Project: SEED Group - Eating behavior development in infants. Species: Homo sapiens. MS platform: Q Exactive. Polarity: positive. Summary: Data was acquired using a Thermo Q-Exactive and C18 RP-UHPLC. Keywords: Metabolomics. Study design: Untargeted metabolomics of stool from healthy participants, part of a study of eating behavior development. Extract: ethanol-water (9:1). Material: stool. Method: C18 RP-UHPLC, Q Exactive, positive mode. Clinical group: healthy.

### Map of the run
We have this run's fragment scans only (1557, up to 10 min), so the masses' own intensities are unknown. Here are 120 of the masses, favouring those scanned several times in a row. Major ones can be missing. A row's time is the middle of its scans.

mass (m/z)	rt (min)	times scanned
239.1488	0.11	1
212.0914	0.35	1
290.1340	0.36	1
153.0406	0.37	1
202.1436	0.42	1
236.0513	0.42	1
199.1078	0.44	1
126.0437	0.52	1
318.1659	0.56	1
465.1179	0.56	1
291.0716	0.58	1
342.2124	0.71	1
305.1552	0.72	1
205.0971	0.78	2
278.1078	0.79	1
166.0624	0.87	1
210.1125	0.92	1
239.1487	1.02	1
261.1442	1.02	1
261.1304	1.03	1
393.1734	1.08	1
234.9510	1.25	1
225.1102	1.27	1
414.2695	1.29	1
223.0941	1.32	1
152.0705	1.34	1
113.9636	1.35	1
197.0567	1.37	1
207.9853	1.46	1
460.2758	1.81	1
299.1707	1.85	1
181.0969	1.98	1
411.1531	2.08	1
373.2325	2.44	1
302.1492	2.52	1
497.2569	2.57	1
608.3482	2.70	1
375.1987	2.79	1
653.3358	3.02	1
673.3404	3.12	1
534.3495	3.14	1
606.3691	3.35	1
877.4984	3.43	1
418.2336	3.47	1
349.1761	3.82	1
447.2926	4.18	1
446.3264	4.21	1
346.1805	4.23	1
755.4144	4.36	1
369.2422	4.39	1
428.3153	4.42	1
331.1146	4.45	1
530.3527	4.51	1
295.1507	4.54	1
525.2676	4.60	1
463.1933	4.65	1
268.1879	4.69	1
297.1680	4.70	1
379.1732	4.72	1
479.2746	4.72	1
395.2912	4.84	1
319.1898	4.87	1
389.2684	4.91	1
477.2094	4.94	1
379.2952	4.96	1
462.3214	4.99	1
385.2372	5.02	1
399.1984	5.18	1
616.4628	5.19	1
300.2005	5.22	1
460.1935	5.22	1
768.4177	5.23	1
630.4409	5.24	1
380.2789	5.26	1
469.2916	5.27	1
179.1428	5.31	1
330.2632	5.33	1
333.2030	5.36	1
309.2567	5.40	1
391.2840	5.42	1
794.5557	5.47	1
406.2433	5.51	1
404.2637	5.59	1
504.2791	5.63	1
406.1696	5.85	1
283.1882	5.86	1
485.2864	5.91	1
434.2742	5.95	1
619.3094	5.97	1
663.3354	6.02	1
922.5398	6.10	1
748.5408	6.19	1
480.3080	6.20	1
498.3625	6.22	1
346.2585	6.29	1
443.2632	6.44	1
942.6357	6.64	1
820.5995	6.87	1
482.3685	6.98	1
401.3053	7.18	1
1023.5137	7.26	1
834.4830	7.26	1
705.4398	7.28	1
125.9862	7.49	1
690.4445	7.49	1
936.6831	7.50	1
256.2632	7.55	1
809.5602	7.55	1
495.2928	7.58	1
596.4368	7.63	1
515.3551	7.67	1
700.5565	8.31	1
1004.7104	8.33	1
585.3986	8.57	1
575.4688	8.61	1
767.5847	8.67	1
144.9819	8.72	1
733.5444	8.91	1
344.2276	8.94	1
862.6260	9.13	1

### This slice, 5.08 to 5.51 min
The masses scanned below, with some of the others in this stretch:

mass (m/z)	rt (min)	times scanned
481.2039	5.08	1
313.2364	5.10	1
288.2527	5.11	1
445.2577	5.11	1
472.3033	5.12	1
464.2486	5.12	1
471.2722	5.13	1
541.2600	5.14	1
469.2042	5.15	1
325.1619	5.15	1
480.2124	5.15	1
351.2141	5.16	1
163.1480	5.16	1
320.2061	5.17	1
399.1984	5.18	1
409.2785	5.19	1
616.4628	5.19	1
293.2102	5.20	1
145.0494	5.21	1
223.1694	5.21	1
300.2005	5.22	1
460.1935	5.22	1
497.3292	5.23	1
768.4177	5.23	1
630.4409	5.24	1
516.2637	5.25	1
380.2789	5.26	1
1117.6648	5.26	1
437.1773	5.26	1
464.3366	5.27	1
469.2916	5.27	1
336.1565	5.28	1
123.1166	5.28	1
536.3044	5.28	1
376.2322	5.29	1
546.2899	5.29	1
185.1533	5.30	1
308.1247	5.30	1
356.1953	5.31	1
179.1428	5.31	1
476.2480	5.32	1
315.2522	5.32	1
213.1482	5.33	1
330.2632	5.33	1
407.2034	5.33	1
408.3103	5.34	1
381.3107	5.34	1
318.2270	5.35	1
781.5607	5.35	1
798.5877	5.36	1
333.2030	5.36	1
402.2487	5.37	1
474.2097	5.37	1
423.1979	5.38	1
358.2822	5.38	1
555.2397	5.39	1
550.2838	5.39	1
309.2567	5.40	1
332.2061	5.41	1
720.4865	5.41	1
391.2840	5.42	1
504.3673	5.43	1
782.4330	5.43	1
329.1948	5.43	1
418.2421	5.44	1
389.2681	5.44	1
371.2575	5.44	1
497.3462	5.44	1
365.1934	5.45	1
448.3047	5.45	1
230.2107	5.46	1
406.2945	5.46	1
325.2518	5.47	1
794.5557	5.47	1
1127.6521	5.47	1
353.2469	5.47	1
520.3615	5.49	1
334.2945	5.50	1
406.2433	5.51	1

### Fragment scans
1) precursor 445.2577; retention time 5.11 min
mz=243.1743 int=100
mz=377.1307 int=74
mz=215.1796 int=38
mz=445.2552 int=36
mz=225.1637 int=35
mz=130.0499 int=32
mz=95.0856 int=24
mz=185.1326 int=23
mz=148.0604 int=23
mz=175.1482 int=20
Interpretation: Best ion formula, uncertain: C26H37O6+. Confidence 0.84.
Structure candidates for C26H36O6 [M+H]+, most likely first: 0.36 Bufotalin, CC(=O)OC1CC2(O)C3CCC4CC(O)CCC4(C)C3CCC2(C)C1c1ccc(=O)oc1 | 0.64 other
Peaks: 445.2552 C26H37O6+ (precursor) | 243.1743 C17H23O+ | 225.1637 C17H21+ | 215.1796 C16H23+ | 185.1326 C14H17+ | 175.1482 C13H19+ | 95.0856 C7H11+

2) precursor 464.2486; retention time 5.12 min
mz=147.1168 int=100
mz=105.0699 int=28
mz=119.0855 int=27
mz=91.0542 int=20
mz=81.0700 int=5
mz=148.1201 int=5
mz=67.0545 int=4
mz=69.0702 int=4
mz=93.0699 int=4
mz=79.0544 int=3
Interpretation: Ion C21H38NO10+, likely [M+NH4]+ of C21H34O10; structure open. Confidence 0.95. Class: Carboxylic acids and derivatives.
Peaks: 147.1168 C11H15+ | 119.0855 C9H11+ | 105.0699 C8H9+ | 91.0542 C7H7+ | 81.0700 C6H9+ | 69.0702 C5H9+ | 67.0545 C5H7+

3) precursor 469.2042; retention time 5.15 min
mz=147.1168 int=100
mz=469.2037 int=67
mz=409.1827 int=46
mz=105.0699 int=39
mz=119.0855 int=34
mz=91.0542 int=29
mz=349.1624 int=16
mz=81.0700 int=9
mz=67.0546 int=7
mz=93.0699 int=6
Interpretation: Appears at about the same time as scan 2, and together they fit one molecule, C21H34O10, as [M+NH4]+ there and [M+Na]+ here. That would make the ion C21H34NaO10+.
Peaks: 469.2037 C21H34NaO10+ (precursor) | 409.1827 C19H30NaO8+ (loss of C2H4O2) | 349.1624 C17H26NaO6+ | 147.1168 C11H15+ | 119.0855 C9H11+ | 105.0699 C8H9+ | 93.0699 C7H9+ | 91.0542 C7H7+ | 81.0700 C6H9+ | 67.0546 C5H7+

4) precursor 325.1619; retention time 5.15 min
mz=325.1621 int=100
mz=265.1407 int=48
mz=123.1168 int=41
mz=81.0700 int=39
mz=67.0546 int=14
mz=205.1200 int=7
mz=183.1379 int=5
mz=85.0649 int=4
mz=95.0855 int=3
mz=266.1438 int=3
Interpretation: Ion C15H26NaO6+, likely [M+Na]+ of C15H26O6; structure open. Confidence 0.99. Class: Carboxylic acids and derivatives.
Structure candidates for C15H26O6 [M+Na]+, most likely first: 0.05 (3,6-diacetyloxy-2,4-dimethylheptyl) acetate, CC(=O)OCC(C)C(OC(C)=O)C(C)CC(C)OC(C)=O | 0.04 [(3R,4S,6R)-4,6-diacetyloxy-7-methyloctan-3-yl] acetate, CCC(OC(C)=O)C(CC(OC(C)=O)C(C)C)OC(C)=O | 0.03 CCCCCC(OC(C)=O)C(CCOC(C)=O)OC(C)=O (in silico) | 0.88 other
Peaks: 325.1621 C15H26NaO6+ (precursor) | 265.1407 C13H22NaO4+ (loss of C2H4O2) | 205.1200 C11H18NaO2+ | 183.1379 C11H19O2+ | 123.1168 C9H15+ | 95.0855 C7H11+ | 85.0649 C5H9O+ | 81.0700 C6H9+ | 67.0546 C5H7+

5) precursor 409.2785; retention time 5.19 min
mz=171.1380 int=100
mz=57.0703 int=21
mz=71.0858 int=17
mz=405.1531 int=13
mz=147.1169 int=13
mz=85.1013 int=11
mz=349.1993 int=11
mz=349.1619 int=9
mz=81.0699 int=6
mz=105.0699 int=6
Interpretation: Ion C20H41O8+, likely [M+H]+ of C20H40O8; structure open. Confidence 0.93.
Structure candidates for C20H40O8 [M+H]+, most likely first: 0.22 CCCCC(CC)C(=O)OCCOCCOCCOCCOCCOCCO | 0.09 CCCCCCCC(=O)OCCOCCOCCOCCOCCOCCO | 0.69 other
Peaks: 171.1380 C10H19O2+ | 147.1169 C11H15+ | 105.0699 C8H9+ | 85.1013 C6H13+ | 81.0699 C6H9+ | 71.0858 C5H11+ | 57.0703 C4H9+

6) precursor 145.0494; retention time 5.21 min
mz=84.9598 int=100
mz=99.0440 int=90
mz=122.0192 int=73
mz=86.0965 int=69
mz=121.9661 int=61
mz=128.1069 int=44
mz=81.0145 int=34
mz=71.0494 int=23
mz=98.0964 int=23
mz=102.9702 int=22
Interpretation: Precursor loses CH2O2 to 99.0440, C2H2O3 to 71.0494. Fragments with one fitting formula: 71.0494 C4H7O+.

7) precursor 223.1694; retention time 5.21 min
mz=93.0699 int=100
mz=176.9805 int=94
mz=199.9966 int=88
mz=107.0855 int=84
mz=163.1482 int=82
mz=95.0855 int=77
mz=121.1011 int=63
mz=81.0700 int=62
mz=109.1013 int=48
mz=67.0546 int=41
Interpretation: Ion formula C14H23O2+; adduct and structure open. Confidence 0.97.
Peaks: 163.1482 C12H19+ (loss of C2H4O2) | 121.1011 C9H13+ | 109.1013 C8H13+ | 107.0855 C8H11+ | 95.0855 C7H11+ | 93.0699 C7H9+ | 81.0700 C6H9+ | 67.0546 C5H7+

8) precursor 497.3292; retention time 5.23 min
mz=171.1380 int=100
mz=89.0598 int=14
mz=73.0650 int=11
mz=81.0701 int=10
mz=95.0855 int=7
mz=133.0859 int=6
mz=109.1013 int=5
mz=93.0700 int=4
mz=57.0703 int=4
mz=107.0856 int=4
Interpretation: Ion formula C24H49O10+; adduct and structure open. Confidence 0.95.
Peaks: 171.1380 C10H19O2+ | 109.1013 C8H13+ | 95.0855 C7H11+ | 93.0700 C7H9+ | 89.0598 C4H9O2+ | 81.0701 C6H9+ | 73.0650 C4H9O+ | 57.0703 C4H9+

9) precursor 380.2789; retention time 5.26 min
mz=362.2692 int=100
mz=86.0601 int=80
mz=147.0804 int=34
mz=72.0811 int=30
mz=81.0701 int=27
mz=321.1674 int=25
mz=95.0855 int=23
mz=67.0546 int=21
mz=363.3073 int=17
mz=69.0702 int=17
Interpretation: Ion C22H38NO4+, likely [M+H]+ of C22H37NO4; structure open. Confidence 0.70.
Peaks: 362.2692 C22H36NO3+ (loss of H2O) | 147.0804 C10H11O+ | 95.0855 C7H11+ | 86.0601 C4H8NO+ | 81.0701 C6H9+ | 72.0811 C4H10N+ | 69.0702 C5H9+ | 67.0546 C5H7+

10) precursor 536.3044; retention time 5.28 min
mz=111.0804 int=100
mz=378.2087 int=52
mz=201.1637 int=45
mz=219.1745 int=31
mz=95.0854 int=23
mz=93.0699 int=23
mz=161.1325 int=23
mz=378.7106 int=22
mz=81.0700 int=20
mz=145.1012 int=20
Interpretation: Ion C25H46NO11+, likely [M+NH4]+ of C25H42O11; structure open. Confidence 0.90.
Peaks: 219.1745 C15H23O+ | 201.1637 C15H21+ | 161.1325 C12H17+ | 145.1012 C11H13+ | 111.0804 C7H11O+ | 95.0854 C7H11+ | 93.0699 C7H9+ | 81.0700 C6H9+

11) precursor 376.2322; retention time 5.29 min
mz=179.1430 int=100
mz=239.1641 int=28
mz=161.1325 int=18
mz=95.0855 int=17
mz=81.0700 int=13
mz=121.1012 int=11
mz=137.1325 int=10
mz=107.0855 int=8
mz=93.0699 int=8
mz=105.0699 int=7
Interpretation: Ion C18H34NO7+, likely [M+NH4]+ of C18H30O7; structure open. Confidence 0.99.
Peaks: 239.1641 C14H23O3+ | 179.1430 C12H19O+ | 161.1325 C12H17+ | 137.1325 C10H17+ | 121.1012 C9H13+ | 107.0855 C8H11+ | 105.0699 C8H9+ | 95.0855 C7H11+ | 93.0699 C7H9+ | 81.0700 C6H9+

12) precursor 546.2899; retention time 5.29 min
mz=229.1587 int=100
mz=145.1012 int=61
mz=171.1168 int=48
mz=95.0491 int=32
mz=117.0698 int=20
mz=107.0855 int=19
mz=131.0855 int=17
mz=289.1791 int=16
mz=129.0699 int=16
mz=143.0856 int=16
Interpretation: Ion C26H44NO11+, likely [M+NH4]+ of C26H40O11; structure open. Confidence 0.99.
Peaks: 289.1791 C18H25O3+ | 229.1587 C16H21O+ | 171.1168 C13H15+ | 145.1012 C11H13+ | 143.0856 C11H11+ | 131.0855 C10H11+ | 129.0699 C10H9+ | 117.0698 C9H9+ | 107.0855 C8H11+ | 95.0491 C6H7O+

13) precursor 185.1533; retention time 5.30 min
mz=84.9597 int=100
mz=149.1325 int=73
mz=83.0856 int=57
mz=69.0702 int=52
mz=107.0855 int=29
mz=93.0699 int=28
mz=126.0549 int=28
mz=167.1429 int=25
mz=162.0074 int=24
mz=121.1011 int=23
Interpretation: Ion formula C11H21O2+; adduct and structure open. Confidence 1.00.
Peaks: 167.1429 C11H19O+ (loss of H2O) | 149.1325 C11H17+ (loss of 2 H2O) | 121.1011 C9H13+ | 107.0855 C8H11+ | 93.0699 C7H9+ | 83.0856 C6H11+ | 69.0702 C5H9+

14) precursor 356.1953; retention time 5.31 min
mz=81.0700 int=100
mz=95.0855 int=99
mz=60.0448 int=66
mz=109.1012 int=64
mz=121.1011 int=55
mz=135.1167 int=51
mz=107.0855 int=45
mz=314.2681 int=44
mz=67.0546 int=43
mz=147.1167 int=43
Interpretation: Fragments with one fitting formula: 147.1167 C11H15+, 135.1167 C10H15+, 121.1011 C9H13+, 109.1012 C8H13+, 107.0855 C8H11+, 95.0855 C7H11+, 81.0700 C6H9+, 67.0546 C5H7+, 60.0448 C2H6NO+.

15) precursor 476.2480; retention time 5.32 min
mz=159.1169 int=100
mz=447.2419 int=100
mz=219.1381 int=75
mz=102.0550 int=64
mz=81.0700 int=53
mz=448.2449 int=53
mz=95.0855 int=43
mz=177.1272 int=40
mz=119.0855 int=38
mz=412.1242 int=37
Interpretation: Ion formula C22H38NO10+; adduct and structure open. Confidence 0.98.
Peaks: 219.1381 C14H19O2+ | 177.1272 C12H17O+ | 159.1169 C12H15+ | 119.0855 C9H11+ | 95.0855 C7H11+ | 81.0700 C6H9+

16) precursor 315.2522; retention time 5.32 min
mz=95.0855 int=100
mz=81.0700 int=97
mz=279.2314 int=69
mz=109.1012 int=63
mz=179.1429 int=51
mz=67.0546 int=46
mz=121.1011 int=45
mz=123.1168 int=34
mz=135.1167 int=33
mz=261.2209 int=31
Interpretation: Ion C18H35O4+, likely [M+H]+ of C18H34O4; structure open. Confidence 0.80.
Structure candidates for C18H34O4 [M+H]+, most likely first: 0.10 18-hydroxy-(9,10)-epoxy-octadecanoate, O=C(O)CCCCCCCC1OC1CCCCCCCCO | 0.90 other
Peaks: 279.2314 C18H31O2+ (loss of 2 H2O) | 261.2209 C18H29O+ (loss of 3 H2O) | 135.1167 C10H15+ | 123.1168 C9H15+ | 121.1011 C9H13+ | 109.1012 C8H13+ | 95.0855 C7H11+ | 81.0700 C6H9+ | 67.0546 C5H7+

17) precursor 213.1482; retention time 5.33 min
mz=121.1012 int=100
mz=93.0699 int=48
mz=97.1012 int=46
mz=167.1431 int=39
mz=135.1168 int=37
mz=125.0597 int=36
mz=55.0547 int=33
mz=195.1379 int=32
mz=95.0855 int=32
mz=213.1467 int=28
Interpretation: Ion formula C12H21O3+; adduct and structure open. Confidence 1.00.
Structure candidates for C12H20O3 [M+H]+, most likely first: 0.18 2-hexyl-4-methoxy-2,3-dihydropyran-6-one, CCCCCCC1CC(OC)=CC(=O)O1 | 0.82 other
Peaks: 213.1467 C12H21O3+ (precursor) | 195.1379 C12H19O2+ (loss of H2O) | 167.1431 C11H19O+ (loss of CH2O2) | 135.1168 C10H15+ (loss of C2H6O3) | 125.0597 C7H9O2+ (loss of C5H12O) | 121.1012 C9H13+ (loss of C3H8O3) | 97.1012 C7H13+ | 95.0855 C7H11+ | 93.0699 C7H9+ | 55.0547 C4H7+

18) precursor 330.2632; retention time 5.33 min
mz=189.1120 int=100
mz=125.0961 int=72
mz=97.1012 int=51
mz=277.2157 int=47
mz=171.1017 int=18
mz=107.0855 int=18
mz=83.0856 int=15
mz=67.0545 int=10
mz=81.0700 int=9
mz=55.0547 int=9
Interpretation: Ion formula C18H36NO4+; adduct and structure open. Confidence 1.00. Class: Fatty Acyls.
Peaks: 277.2157 C18H29O2+ (loss of 2 H2O + NH3) | 189.1120 C9H17O4+ | 171.1017 C9H15O3+ | 125.0961 C8H13O+ | 107.0855 C8H11+ | 97.1012 C7H13+ | 83.0856 C6H11+ | 81.0700 C6H9+ | 67.0545 C5H7+ | 55.0547 C4H7+

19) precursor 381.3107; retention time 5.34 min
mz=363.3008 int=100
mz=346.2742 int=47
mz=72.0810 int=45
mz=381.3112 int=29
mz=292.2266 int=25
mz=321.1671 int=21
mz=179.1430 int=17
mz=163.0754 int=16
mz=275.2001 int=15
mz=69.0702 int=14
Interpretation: Ion C22H41N2O3+, likely [M+H]+ of C22H40N2O3; structure open. Confidence 0.92.
Peaks: 381.3112 C22H41N2O3+ (precursor) | 363.3008 C22H39N2O2+ (loss of H2O) | 346.2742 C22H36NO2+ (loss of H2O + NH3) | 292.2266 C18H30NO2+ (loss of C4H11NO) | 179.1430 C12H19O+ | 163.0754 C10H11O2+ | 72.0810 C4H10N+ | 69.0702 C5H9+

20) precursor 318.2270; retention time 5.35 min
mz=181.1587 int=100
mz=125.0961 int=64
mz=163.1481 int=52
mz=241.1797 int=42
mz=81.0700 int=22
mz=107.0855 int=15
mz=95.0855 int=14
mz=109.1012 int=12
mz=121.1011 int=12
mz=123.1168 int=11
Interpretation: Ion C16H32NO5+, likely [M+NH4]+ of C16H28O5; structure open. Confidence 0.93.
Peaks: 241.1797 C14H25O3+ (loss of C2H7NO2) | 181.1587 C12H21O+ | 163.1481 C12H19+ | 125.0961 C8H13O+ | 123.1168 C9H15+ | 121.1011 C9H13+ | 109.1012 C8H13+ | 107.0855 C8H11+ | 95.0855 C7H11+ | 81.0700 C6H9+

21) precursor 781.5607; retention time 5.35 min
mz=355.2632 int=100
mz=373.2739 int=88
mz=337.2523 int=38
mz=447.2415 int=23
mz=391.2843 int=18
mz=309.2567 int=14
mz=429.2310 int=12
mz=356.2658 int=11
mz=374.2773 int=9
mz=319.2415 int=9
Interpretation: Ion formula C48H77O8+; adduct and structure open. Confidence 1.00.
Peaks: 391.2843 C24H39O4+ | 373.2739 C24H37O3+ | 355.2632 C24H35O2+ | 337.2523 C24H33O+ | 319.2415 C24H31+ | 309.2567 C23H33+

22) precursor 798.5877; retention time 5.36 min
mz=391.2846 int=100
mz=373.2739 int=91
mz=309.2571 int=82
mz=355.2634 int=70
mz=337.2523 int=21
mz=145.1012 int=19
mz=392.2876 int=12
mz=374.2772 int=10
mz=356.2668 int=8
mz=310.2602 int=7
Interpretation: [2M+NH4]+ of C24H38O4; probably 12-Ketolithocholic acid, CC(CCC(=O)O)C1CCC2C3CCC4CC(O)CCC4(C)C3CC(=O)C12C or a near isomer. Confidence 0.78. Class: Steroids and steroid derivatives. Another ion of the same compound would help confirm this.
Peaks: 391.2846 C24H39O4+ | 373.2739 C24H37O3+ | 355.2634 C24H35O2+ | 337.2523 C24H33O+ | 309.2571 C23H33+ | 145.1012 C11H13+

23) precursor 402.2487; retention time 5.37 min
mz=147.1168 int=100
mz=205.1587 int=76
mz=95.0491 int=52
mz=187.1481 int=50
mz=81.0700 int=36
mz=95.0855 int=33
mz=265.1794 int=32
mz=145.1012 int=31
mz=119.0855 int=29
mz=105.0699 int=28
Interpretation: Ion C20H36NO7+, likely [M+NH4]+ of C20H32O7; structure open. Confidence 0.99.
Peaks: 265.1794 C16H25O3+ | 205.1587 C14H21O+ | 187.1481 C14H19+ | 147.1168 C11H15+ | 145.1012 C11H13+ | 119.0855 C9H11+ | 105.0699 C8H9+ | 95.0855 C7H11+ | 95.0491 C6H7O+ | 81.0700 C6H9+

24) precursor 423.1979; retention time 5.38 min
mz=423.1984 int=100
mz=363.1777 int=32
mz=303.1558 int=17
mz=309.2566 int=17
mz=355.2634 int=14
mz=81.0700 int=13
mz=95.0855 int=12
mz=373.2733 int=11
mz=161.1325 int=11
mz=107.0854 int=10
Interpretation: Ion C20H32NaO8+, likely [M+Na]+ of C20H32O8; structure open. Confidence 0.98.
Peaks: 423.1984 C20H32NaO8+ (precursor) | 363.1777 C18H28NaO6+ (loss of C2H4O2) | 303.1558 C16H24NaO4+ | 161.1325 C12H17+ | 107.0854 C8H11+ | 95.0855 C7H11+ | 81.0700 C6H9+

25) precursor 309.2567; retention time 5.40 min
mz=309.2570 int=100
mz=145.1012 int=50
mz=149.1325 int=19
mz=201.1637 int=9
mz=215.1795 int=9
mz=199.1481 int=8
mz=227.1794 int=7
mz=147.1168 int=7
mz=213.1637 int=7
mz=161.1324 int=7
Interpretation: Ion formula C23H33+; adduct and structure open. Possibly formed in the source. Confidence 0.96.
Peaks: 309.2570 C23H33+ (precursor) | 227.1794 C17H23+ (loss of C6H10) | 215.1795 C16H23+ (loss of C7H10) | 213.1637 C16H21+ (loss of C7H12) | 201.1637 C15H21+ | 199.1481 C15H19+ | 161.1324 C12H17+ | 149.1325 C11H17+ | 147.1168 C11H15+ | 145.1012 C11H13+

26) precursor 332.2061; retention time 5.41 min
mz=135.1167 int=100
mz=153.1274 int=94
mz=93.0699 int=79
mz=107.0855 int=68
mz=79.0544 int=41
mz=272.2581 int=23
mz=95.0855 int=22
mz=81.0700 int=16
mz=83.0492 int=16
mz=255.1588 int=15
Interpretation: Ion C16H30NO6+, likely [M+NH4]+ of C16H26O6; structure open. Confidence 0.97.
Peaks: 255.1588 C14H23O4+ (loss of C2H7NO2) | 153.1274 C10H17O+ | 135.1167 C10H15+ | 107.0855 C8H11+ | 95.0855 C7H11+ | 93.0699 C7H9+ | 83.0492 C5H7O+ | 81.0700 C6H9+ | 79.0544 C6H7+

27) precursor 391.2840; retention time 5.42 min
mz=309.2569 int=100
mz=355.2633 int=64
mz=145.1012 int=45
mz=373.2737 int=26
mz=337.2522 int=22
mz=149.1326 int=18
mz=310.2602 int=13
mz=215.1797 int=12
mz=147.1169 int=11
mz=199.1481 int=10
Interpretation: Comes out with scan 22, and the two masses fit one molecule, C24H38O4, as [2M+NH4]+ there and [M+H]+ here. [M+H]+ of 12-Ketolithocholic acid (C24H38O4); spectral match. CC(CCC(=O)O)C1CCC2C3CCC4CC(O)CCC4(C)C3CC(=O)C12C. Belongs to Lipids and lipid-like molecules > Steroids and steroid derivatives.
Peaks: 373.2737 C24H37O3+ (loss of H2O) | 355.2633 C24H35O2+ (loss of 2 H2O) | 337.2522 C24H33O+ (loss of 3 H2O) | 309.2569 C23H33+ | 215.1797 C16H23+ | 199.1481 C15H19+ | 149.1326 C11H17+ | 147.1169 C11H15+ | 145.1012 C11H13+

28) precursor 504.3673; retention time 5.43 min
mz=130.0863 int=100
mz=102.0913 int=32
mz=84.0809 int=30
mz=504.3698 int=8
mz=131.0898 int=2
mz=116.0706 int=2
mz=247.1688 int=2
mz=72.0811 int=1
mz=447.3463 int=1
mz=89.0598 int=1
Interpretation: Best ion formula, uncertain: C30H50NO5+. Confidence 0.85.
Peaks: 504.3698 C30H50NO5+ (precursor) | 130.0863 C6H12NO2+ | 102.0913 C5H12NO+ | 84.0809 C5H10N+

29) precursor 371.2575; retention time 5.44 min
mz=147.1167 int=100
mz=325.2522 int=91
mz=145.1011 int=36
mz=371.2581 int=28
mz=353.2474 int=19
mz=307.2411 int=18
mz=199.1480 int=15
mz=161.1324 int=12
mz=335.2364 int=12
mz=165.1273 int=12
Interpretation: Ion formula C24H35O3+; adduct and structure open. Confidence 1.00. Class: Steroids and steroid derivatives.
Peaks: 371.2581 C24H35O3+ (precursor) | 353.2474 C24H33O2+ (loss of H2O) | 335.2364 C24H31O+ (loss of 2 H2O) | 325.2522 C23H33O+ (loss of CH2O2) | 307.2411 C23H31+ (loss of CH2O2 + H2O) | 199.1480 C15H19+ | 165.1273 C11H17O+ | 161.1324 C12H17+ | 147.1167 C11H15+ | 145.1011 C11H13+

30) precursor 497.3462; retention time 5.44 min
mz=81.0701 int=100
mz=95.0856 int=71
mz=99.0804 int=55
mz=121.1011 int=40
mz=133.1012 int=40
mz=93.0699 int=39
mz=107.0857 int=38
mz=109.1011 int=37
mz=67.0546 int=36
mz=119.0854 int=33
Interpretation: Ion formula C28H49O7+; adduct and structure open. Another ion of the same compound would help confirm this. Confidence 0.92.
Peaks: 121.1011 C9H13+ | 119.0854 C9H11+ | 109.1011 C8H13+ | 107.0857 C8H11+ | 99.0804 C6H11O+ | 95.0856 C7H11+ | 93.0699 C7H9+ | 81.0701 C6H9+ | 67.0546 C5H7+

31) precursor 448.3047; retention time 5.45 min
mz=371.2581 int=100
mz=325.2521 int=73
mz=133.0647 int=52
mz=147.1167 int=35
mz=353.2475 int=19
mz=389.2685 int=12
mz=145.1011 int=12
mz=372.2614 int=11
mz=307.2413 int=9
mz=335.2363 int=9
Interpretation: Ion C26H42NO5+, likely [M+NH4]+ of C26H38O5; structure open. Confidence 0.86. Class: Steroids and steroid derivatives.
Peaks: 389.2685 C24H37O4+ (loss of C2H5NO) | 371.2581 C24H35O3+ (loss of C2H7NO2) | 353.2475 C24H33O2+ | 335.2363 C24H31O+ | 325.2521 C23H33O+ | 307.2413 C23H31+ | 147.1167 C11H15+ | 145.1011 C11H13+ | 133.0647 C9H9O+

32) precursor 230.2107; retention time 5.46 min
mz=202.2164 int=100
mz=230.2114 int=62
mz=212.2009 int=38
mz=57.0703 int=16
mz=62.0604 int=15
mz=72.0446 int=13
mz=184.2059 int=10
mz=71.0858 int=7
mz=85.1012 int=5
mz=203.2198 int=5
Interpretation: Ion C13H28NO2+, likely [M+H]+ of C13H27NO2; structure open. Confidence 0.95.
Peaks: 230.2114 C13H28NO2+ (precursor) | 212.2009 C13H26NO+ (loss of H2O) | 202.2164 C12H28NO+ (loss of CO) | 184.2059 C12H26N+ (loss of CH2O2) | 85.1012 C6H13+ | 72.0446 C3H6NO+ | 71.0858 C5H11+ | 62.0604 C2H8NO+ | 57.0703 C4H9+

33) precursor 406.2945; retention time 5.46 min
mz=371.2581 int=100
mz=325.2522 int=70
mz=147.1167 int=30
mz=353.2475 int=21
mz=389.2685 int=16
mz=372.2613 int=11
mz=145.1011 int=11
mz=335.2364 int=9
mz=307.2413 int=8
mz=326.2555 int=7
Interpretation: Ion formula C24H40NO4+; adduct and structure open. Confidence 1.00.
Peaks: 389.2685 C24H37O4+ (loss of NH3) | 371.2581 C24H35O3+ (loss of H2O + NH3) | 353.2475 C24H33O2+ (loss of 2 H2O + NH3) | 335.2364 C24H31O+ | 325.2522 C23H33O+ | 307.2413 C23H31+ | 147.1167 C11H15+ | 145.1011 C11H13+

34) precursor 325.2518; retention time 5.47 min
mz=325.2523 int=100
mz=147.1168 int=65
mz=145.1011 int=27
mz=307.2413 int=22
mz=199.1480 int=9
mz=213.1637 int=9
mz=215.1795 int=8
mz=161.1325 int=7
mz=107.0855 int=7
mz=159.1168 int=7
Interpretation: Ion formula C23H33O+; adduct and structure open. Confidence 0.99.
Peaks: 325.2523 C23H33O+ (precursor) | 307.2413 C23H31+ (loss of H2O) | 215.1795 C16H23+ | 213.1637 C16H21+ | 199.1480 C15H19+ | 161.1325 C12H17+ | 159.1168 C12H15+ | 147.1168 C11H15+ | 145.1011 C11H13+ | 107.0855 C8H11+

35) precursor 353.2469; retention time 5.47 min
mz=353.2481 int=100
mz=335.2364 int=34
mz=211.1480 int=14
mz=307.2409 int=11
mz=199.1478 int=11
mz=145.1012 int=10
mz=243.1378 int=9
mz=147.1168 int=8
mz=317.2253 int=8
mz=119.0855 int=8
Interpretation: Ion formula C24H33O2+; adduct and structure open. Confidence 1.00. Class: Steroids and steroid derivatives. Possibly formed in the source.
Peaks: 353.2481 C24H33O2+ (precursor) | 335.2364 C24H31O+ (loss of H2O) | 317.2253 C24H29+ (loss of 2 H2O) | 307.2409 C23H31+ (loss of CH2O2) | 243.1378 C16H19O2+ | 211.1480 C16H19+ | 199.1478 C15H19+ | 147.1168 C11H15+ | 145.1012 C11H13+ | 119.0855 C9H11+

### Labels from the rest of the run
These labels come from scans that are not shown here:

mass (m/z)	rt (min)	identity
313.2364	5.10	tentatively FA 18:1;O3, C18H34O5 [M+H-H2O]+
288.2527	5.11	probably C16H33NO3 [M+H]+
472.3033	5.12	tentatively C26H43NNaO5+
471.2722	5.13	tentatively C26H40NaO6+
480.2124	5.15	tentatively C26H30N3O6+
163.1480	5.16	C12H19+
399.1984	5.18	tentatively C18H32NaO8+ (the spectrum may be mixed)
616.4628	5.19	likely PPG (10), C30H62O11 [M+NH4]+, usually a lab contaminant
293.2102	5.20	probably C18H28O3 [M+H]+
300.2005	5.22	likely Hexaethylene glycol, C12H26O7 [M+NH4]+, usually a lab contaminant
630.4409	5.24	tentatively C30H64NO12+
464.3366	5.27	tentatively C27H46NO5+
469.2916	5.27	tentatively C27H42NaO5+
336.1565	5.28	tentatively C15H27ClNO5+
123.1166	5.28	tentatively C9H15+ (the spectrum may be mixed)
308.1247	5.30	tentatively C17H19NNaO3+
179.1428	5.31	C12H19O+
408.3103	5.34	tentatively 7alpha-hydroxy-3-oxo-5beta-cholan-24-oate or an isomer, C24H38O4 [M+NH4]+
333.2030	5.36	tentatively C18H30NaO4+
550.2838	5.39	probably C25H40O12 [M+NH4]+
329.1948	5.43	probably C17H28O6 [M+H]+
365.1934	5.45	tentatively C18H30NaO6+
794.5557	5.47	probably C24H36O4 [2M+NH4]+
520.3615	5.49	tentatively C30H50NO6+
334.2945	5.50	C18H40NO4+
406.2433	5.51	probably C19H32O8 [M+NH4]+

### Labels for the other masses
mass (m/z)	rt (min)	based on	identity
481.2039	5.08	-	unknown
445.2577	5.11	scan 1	tentatively C26H37O6+
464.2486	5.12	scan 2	probably C21H34O10 [M+NH4]+
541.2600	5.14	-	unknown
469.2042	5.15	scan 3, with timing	probably [M+Na]+ of the molecule that gives 464.2486 (C21H34O10)
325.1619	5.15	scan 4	probably C15H26O6 [M+Na]+
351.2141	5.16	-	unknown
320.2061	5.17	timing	probably [M+NH4]+ of the molecule that gives 325.1619 (C15H26O6)
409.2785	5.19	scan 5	probably C20H40O8 [M+H]+
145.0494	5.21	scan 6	unknown
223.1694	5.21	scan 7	C14H23O2+
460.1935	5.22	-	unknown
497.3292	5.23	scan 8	C24H49O10+
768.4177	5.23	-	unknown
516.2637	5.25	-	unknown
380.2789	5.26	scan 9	probably C22H37NO4 [M+H]+
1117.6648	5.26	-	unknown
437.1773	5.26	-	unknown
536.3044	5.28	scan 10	probably C25H42O11 [M+NH4]+
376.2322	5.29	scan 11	probably C18H30O7 [M+NH4]+
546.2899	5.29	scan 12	probably C26H40O11 [M+NH4]+
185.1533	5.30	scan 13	C11H21O2+
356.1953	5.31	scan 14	unknown
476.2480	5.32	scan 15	C22H38NO10+
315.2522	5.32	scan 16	probably C18H34O4 [M+H]+
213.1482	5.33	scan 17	C12H21O3+
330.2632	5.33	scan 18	C18H36NO4+
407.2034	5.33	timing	probably [M+Na]+ of the molecule that gives 402.2487 (C20H32O7)
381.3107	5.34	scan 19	probably C22H40N2O3 [M+H]+
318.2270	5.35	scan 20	probably C16H28O5 [M+NH4]+
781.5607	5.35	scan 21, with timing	probably [2M+H]+ of the molecule that gives 408.3103 (tentatively 7alpha-hydroxy-3-oxo-5beta-cholan-24-oate or an isomer)
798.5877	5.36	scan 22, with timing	probably [2M+NH4]+ of the molecule that gives 391.2840 (putatively 12-Ketolithocholic acid)
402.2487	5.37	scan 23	probably C20H32O7 [M+NH4]+
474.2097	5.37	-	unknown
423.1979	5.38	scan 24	probably C20H32O8 [M+Na]+
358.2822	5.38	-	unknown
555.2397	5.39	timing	probably [M+Na]+ of the molecule that gives 550.2838 (C25H40O12)
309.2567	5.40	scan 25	probably C23H33+
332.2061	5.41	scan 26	probably C16H26O6 [M+NH4]+
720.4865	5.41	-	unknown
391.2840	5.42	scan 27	putatively 12-Ketolithocholic acid, C24H38O4 [M+H]+
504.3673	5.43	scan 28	tentatively C30H50NO5+
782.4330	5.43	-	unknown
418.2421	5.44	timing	probably [M+NH4]+ of the molecule that gives 423.1979 (C20H32O8)
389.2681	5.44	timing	probably [M+H]+ of the molecule that gives 794.5557 (C24H36O4)
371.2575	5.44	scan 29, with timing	probably [M+H-H2O]+ of the molecule that gives 794.5557 (C24H36O4)
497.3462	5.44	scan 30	probably C28H49O7+
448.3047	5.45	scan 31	probably C26H38O5 [M+NH4]+
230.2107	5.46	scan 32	probably C13H27NO2 [M+H]+
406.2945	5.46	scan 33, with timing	probably [M+NH4]+ of the molecule that gives 794.5557 (C24H36O4)
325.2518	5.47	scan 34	C23H33O+
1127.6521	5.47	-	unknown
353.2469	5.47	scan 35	C24H33O2+

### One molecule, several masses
- At 5.12 min, 2 masses probably come from one molecule, C21H34O10: 464.2486 [M+NH4]+ and 469.2042 [M+Na]+.
- At 5.15 min, 2 masses probably come from one molecule, C15H26O6: 325.1619 [M+Na]+ and 320.2061 [M+NH4]+.
- At 5.34 min, 2 masses probably come from one molecule, tentatively 7alpha-hydroxy-3-oxo-5beta-cholan-24-oate or an isomer (C24H38O4): 408.3103 [M+NH4]+ and 781.5607 [2M+H]+.
- At 5.37 min, 2 masses probably come from one molecule, C20H32O7: 402.2487 [M+NH4]+ and 407.2034 [M+Na]+.
- At 5.38 min, 2 masses probably come from one molecule, C20H32O8: 423.1979 [M+Na]+ and 418.2421 [M+NH4]+.
- At 5.39 min, 2 masses probably come from one molecule, C25H40O12: 550.2838 [M+NH4]+ and 555.2397 [M+Na]+.
- At 5.42 min, 2 masses probably come from one molecule, putatively 12-Ketolithocholic acid (C24H38O4): 391.2840 [M+H]+ and 798.5877 [2M+NH4]+.
- At 5.47 min, 4 masses probably come from one molecule, C24H36O4: 794.5557 [2M+NH4]+, 389.2681 [M+H]+, 406.2945 [M+NH4]+ and 371.2575 [M+H-H2O]+.